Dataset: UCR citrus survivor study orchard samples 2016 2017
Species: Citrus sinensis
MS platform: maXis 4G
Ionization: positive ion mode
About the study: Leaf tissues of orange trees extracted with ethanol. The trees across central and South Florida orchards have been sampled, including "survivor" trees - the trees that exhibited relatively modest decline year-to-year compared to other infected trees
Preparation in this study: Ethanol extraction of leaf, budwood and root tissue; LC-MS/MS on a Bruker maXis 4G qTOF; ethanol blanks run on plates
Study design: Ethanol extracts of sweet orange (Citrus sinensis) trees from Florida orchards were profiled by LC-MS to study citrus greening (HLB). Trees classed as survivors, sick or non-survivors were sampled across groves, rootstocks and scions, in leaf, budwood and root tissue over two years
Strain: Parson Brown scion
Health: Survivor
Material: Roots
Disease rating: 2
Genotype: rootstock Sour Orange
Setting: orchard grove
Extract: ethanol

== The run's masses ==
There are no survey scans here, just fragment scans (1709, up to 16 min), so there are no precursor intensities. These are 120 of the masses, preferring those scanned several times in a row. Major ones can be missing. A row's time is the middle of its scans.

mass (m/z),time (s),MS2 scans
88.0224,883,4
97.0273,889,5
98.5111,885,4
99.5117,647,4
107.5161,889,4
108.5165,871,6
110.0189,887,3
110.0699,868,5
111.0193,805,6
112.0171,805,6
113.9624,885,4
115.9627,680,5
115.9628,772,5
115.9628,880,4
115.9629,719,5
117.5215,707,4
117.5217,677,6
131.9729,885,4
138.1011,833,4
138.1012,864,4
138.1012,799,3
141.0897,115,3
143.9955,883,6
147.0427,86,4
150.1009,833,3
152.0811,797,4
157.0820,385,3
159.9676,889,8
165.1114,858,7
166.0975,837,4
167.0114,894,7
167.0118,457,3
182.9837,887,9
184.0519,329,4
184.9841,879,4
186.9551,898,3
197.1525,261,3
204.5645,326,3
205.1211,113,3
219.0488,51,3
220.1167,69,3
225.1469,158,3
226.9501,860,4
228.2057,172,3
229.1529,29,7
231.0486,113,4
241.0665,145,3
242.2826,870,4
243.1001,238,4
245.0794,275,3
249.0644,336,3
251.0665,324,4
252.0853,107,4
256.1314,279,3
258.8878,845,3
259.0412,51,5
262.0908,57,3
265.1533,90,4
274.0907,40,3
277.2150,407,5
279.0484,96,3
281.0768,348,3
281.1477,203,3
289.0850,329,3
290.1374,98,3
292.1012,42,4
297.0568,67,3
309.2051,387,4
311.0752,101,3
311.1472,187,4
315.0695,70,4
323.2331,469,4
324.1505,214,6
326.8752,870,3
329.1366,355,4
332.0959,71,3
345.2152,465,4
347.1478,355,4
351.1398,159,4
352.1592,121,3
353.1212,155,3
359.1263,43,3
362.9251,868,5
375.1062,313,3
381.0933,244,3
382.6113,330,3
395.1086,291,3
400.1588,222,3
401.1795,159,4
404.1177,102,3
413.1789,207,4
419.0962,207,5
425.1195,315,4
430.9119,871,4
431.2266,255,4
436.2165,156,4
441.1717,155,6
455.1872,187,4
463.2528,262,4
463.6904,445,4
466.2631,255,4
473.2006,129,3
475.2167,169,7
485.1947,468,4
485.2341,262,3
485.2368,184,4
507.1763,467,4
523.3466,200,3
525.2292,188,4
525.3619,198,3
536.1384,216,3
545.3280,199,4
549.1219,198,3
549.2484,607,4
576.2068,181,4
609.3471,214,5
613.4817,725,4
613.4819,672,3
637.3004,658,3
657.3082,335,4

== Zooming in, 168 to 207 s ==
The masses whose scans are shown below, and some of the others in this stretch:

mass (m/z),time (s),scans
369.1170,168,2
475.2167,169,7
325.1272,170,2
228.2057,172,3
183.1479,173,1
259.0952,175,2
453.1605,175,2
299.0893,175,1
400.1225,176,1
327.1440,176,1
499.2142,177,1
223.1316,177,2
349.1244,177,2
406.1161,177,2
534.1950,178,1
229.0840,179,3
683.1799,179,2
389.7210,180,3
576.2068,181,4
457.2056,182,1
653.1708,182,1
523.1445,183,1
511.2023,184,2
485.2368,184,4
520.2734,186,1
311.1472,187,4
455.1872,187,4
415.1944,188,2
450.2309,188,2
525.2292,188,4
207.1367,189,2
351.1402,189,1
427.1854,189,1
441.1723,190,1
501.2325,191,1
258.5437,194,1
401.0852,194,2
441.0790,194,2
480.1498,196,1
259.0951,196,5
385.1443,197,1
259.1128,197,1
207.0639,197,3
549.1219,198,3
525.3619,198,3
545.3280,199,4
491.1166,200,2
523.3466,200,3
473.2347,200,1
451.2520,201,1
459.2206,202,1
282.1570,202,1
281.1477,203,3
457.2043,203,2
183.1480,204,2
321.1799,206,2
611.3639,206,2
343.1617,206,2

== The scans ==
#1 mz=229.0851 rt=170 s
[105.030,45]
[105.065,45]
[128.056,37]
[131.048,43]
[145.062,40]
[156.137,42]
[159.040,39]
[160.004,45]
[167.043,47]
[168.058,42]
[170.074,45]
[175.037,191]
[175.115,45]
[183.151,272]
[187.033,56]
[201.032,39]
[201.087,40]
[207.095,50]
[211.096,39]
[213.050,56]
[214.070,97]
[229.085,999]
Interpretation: Ion formula probably C14H13O3+.

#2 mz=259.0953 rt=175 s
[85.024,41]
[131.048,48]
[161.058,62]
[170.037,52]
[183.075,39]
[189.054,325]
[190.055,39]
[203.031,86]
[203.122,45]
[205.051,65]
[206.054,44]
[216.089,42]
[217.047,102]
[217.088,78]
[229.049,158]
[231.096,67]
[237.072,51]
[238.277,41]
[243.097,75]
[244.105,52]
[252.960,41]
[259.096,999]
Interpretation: Ion formula C15H15O4+; adduct and structure open.

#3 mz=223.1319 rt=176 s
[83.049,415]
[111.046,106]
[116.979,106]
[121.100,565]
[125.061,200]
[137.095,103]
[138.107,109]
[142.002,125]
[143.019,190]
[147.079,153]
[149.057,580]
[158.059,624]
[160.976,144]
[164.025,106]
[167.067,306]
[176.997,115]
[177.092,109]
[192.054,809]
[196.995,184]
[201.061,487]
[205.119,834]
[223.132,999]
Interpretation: Ion formula probably C13H19O3+. Much of the strong signal is not assigned to this ion.

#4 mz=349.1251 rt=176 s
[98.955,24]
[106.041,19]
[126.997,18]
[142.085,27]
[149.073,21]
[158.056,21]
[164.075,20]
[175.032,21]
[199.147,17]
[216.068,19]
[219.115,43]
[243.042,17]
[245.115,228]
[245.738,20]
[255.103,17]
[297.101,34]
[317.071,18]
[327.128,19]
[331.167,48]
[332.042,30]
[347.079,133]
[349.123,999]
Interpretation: Low-mass fragments fit 142.085 C7H12NO2+. No confident formula. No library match.

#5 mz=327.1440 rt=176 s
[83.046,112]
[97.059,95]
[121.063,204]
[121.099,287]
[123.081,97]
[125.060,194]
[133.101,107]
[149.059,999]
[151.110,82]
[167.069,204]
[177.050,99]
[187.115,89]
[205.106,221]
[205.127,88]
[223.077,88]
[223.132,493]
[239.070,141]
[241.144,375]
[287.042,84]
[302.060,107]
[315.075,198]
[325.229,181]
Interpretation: Mass differences fit C3H2O3 to 241.144. No confident formula. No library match.

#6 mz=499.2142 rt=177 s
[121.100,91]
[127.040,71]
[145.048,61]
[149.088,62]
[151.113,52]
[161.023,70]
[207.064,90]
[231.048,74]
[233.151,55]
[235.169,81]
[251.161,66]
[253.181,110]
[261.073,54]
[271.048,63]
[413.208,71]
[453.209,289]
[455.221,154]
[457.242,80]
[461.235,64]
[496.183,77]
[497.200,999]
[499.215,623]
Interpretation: Ion formula probably C24H35O11+.

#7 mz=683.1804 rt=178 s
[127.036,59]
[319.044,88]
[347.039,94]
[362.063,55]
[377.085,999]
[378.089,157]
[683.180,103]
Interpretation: Ion C30H35O18+, likely [M+H]+ of C30H34O18; structure open. A better scan would help confirm this.
Peaks:
  377.085 C18H17O9+
  683.180 precursor

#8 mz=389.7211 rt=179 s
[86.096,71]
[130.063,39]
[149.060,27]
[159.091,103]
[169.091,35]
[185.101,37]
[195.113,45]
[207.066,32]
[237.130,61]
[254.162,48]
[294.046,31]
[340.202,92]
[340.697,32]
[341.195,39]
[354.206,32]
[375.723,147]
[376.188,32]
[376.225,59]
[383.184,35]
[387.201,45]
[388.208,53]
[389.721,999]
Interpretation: Low-mass fragments fit 159.091 C10H11N2+, 86.096 C5H12N+. Often a marker: 159.091 (tryptophan immonium), 86.096 (leucine or isoleucine immonium); isomers are possible. No confident formula. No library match.

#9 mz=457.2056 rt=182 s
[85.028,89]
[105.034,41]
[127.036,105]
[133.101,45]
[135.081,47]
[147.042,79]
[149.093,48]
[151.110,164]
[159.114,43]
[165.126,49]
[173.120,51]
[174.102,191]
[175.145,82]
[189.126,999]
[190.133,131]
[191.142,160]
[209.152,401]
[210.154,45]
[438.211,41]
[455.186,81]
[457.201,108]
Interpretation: Ion C22H33O10+, likely [M+H]+ of C22H32O10; structure open.
Peaks:
  85.028 C4H5O2+
  105.034 C7H5O+
  147.042 C9H7O2+
  151.110 C10H15O+
  165.126 C11H17O+
  174.102 C12H14O+•
  189.126 C13H17O+
  190.133 C13H18O+•
  191.142 C13H19O+
  209.152 C13H21O2+
  457.201 precursor
Possible structures for C22H32O10 [M+H]+ (probability):
  19% CC1=CC(=O)CC(C)(C)C1C=CC(C)OC1OC(COC(=O)CC(=O)O)C(O)C(O)C1O (in silico)
  81% none of these

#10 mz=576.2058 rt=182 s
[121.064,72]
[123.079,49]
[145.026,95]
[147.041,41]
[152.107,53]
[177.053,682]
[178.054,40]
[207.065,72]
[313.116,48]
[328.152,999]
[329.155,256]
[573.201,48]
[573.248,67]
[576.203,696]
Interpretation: Ion C28H34NO12+, likely [M+H]+ of C28H33NO12; structure open. A better scan would help confirm this.
Peaks:
  121.064 C8H9O+
  123.079 C8H11O+
  145.026 C9H5O2+
  177.053 C10H9O3+
  328.152 C19H22NO4+
  576.203 precursor

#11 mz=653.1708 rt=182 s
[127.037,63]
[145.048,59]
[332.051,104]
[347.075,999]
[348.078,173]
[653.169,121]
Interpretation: Ion formula C29H33O17+; adduct and structure open.
Peaks:
  127.037 C6H7O3+
  145.048 C6H9O4+
  332.051 C16H12O8+•
  347.075 C17H15O8+
  653.169 precursor

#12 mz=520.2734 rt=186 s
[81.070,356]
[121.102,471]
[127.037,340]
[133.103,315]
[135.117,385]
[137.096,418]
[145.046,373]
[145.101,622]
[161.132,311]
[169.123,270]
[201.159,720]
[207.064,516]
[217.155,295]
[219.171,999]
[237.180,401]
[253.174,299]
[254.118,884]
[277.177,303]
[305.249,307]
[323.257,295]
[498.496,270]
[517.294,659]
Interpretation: Ion formula probably C24H42NO11+. Another ion of the same compound would help confirm this.

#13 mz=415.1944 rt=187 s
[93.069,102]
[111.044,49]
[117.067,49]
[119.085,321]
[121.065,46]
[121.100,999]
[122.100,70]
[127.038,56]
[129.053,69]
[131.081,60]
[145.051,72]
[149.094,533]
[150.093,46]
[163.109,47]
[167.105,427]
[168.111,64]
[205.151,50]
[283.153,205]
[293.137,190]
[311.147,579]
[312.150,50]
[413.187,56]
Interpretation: Ion formula C20H31O9+; adduct and structure open.
Peaks:
  93.069 C7H9+
  111.044 C6H7O2+
  119.085 C9H11+
  121.100 C9H13+
  127.038 C6H7O3+
  167.105 C10H15O2+
  293.137 C16H21O5+
  311.147 C16H23O6+

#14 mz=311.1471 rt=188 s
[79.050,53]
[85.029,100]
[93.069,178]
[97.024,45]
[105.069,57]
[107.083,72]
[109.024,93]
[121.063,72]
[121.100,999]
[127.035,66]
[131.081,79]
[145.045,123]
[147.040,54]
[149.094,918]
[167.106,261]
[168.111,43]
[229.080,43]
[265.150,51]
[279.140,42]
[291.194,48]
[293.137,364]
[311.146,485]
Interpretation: Ion formula C16H23O6+; adduct and structure open.
Peaks:
  93.069 C7H9+
  105.069 C8H9+
  121.063 C8H9O+
  121.100 C9H13+
  149.094 C10H13O+
  167.106 C10H15O2+
  293.137 C16H21O5+ loss of H2O
  311.146 precursor

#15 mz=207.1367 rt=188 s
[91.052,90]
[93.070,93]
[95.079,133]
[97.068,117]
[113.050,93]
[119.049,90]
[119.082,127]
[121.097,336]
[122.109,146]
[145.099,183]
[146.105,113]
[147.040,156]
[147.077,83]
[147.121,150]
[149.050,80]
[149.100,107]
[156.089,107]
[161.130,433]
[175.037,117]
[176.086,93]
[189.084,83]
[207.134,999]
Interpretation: Low-mass fragments fit 93.070 C7H9+. No confident formula. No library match.

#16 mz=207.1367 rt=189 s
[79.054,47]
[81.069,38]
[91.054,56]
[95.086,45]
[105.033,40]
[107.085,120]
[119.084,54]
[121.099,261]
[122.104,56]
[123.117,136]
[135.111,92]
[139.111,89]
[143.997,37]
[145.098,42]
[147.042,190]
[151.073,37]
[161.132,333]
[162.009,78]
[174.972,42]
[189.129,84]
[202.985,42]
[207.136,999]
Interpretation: Ion formula C13H19O2+; adduct and structure open.
Peaks:
  79.054 C6H7+
  81.069 C6H9+
  91.054 C7H7+
  105.033 C7H5O+
  107.085 C8H11+
  119.084 C9H11+ loss of C4H8O2
  121.099 C9H13+ loss of C4H6O2
  139.111 C9H15O+ loss of C4H4O
  151.073 C9H11O2+ loss of C4H8
  161.132 C12H17+ loss of CH2O2
  207.136 precursor

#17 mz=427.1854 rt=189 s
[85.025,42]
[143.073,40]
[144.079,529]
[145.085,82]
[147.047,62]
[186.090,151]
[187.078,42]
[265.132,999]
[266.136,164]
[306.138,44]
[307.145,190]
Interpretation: Ion C23H27N2O6+, likely [M+H]+ of C23H26N2O6; structure open.
Peaks:
  144.079 C10H10N+
  186.090 C12H12NO+
  265.132 C17H17N2O+
Possible structures for C23H26N2O6 [M+H]+ (probability):
  23% O=C(NCCc1cn(C2OC(CO)C(O)C(O)C2O)c2ccccc12)c1ccccc1 (in silico)
  77% none of these

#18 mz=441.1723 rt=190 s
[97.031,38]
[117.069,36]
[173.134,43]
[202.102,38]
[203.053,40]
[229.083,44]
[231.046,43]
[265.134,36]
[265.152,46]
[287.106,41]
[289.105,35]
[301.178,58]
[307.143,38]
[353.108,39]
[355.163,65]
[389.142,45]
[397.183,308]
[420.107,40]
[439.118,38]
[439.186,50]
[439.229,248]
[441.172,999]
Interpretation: Mass differences fit C12H20O10 to 117.069. Low-mass fragments fit 117.069 C9H9+. No confident formula. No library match.

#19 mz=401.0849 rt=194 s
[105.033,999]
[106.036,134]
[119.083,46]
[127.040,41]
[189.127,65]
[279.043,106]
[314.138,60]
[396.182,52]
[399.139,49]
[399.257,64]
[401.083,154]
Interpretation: Ion formula C20H17O9+; adduct and structure open. Another ion of the same compound would help confirm this.
Peaks:
  105.033 C7H5O+
  401.083 precursor

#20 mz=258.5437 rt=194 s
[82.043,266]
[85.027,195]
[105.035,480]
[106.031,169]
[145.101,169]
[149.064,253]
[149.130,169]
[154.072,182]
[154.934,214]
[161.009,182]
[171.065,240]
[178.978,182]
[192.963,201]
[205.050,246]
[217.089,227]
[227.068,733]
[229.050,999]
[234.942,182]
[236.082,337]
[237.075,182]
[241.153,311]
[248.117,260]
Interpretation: No confident formula. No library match.

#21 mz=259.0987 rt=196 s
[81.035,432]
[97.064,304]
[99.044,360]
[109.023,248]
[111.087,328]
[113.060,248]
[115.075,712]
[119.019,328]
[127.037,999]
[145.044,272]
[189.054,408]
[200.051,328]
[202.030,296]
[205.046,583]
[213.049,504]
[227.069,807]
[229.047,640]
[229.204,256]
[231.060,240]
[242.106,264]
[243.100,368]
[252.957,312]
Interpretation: Low-mass fragments fit 115.075 C6H11O2+, 99.044 C5H7O2+, 97.064 C6H9O+. No confident formula. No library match.

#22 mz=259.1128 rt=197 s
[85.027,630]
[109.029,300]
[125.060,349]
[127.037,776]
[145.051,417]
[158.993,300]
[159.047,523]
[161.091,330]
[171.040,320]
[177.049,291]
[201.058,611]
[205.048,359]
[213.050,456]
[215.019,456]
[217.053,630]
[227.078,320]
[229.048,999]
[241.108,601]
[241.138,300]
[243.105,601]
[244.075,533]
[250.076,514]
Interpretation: No confident formula. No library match.

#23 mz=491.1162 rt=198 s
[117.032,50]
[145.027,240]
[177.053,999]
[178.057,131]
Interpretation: Ion formula C23H23O12+; adduct and structure open.
Peaks:
  117.032 C8H5O+
  145.027 C9H5O2+
  177.053 C10H9O3+

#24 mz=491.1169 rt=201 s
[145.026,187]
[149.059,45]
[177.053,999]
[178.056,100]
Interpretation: Ion formula C23H23O12+; adduct and structure open. Class: Cinnamic acids and derivatives.
Peaks:
  149.059 C9H9O2+
  177.053 C10H9O3+

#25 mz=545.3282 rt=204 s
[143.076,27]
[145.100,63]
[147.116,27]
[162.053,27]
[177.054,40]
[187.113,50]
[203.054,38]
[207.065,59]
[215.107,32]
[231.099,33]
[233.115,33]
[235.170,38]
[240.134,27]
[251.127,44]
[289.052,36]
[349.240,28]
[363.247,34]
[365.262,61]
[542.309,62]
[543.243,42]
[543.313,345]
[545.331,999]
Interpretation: Low-mass fragments fit 147.116 C11H15+, 145.100 C11H13+. No confident formula. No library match.

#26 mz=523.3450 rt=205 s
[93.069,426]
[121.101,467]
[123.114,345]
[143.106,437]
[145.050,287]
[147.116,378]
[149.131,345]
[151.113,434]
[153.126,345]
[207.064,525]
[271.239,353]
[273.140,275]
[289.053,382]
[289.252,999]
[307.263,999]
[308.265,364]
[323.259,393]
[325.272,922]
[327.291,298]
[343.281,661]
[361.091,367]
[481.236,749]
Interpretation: Ion formula probably C26H51O10+.

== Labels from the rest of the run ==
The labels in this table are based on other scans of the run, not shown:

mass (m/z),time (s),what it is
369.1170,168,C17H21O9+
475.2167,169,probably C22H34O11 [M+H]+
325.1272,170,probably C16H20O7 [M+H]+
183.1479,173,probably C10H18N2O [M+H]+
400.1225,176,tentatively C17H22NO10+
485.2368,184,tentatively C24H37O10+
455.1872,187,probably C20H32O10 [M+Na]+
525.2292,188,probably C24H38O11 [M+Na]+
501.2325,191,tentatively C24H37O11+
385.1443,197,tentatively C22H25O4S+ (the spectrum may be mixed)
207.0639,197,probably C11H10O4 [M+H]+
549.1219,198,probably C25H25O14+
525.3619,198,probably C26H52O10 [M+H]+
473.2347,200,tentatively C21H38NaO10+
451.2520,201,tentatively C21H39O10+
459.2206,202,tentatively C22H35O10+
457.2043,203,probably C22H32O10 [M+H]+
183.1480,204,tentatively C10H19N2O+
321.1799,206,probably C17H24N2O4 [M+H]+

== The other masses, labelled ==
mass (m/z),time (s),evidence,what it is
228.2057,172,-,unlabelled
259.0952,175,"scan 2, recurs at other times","probably C15H15O4+ (perhaps background, or a peak's tail)"
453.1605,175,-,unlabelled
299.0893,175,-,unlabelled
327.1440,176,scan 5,unlabelled
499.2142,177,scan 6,tentatively C24H35O11+
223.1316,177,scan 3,tentatively C13H19O3+ (the spectrum may be mixed)
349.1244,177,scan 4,unlabelled
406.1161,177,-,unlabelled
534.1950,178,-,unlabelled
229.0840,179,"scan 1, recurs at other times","tentatively C14H13O3+ (perhaps background, or a peak's tail)"
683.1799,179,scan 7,probably C30H34O18 [M+H]+
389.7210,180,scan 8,unlabelled
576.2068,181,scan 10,probably C28H33NO12 [M+H]+
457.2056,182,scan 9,probably C22H32O10 [M+H]+
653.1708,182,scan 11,C29H33O17+
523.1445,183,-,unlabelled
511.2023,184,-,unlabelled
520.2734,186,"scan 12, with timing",probably [M+NH4]+ of the molecule that gives 525.2292 (C24H38O11)
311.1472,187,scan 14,C16H23O6+
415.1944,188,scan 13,C20H31O9+
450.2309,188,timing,probably [M+NH4]+ of the molecule that gives 455.1872 (C20H32O10)
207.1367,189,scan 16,C13H19O2+
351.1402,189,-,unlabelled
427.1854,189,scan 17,probably C23H26N2O6 [M+H]+
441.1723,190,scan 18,unlabelled
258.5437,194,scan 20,unlabelled
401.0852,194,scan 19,probably C20H17O9+
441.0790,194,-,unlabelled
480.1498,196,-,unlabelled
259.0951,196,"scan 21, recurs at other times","unlabelled (perhaps background, or a peak's tail)"
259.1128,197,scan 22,unlabelled
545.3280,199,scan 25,unlabelled
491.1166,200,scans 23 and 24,C23H23O12+
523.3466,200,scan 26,tentatively C26H51O10+
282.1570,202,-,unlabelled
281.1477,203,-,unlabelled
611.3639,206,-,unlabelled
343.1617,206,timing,probably [M+Na]+ of the molecule that gives 321.1799 (C17H24N2O4)

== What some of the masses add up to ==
- At 187 s, 2 masses probably come from one molecule, C20H32O10: 455.1872 [M+Na]+ and 450.2309 [M+NH4]+.
- At 188 s, 2 masses probably come from one molecule, C24H38O11: 525.2292 [M+Na]+ and 520.2734 [M+NH4]+.
- At 206 s, 2 masses probably come from one molecule, C17H24N2O4: 321.1799 [M+H]+ and 343.1617 [M+Na]+.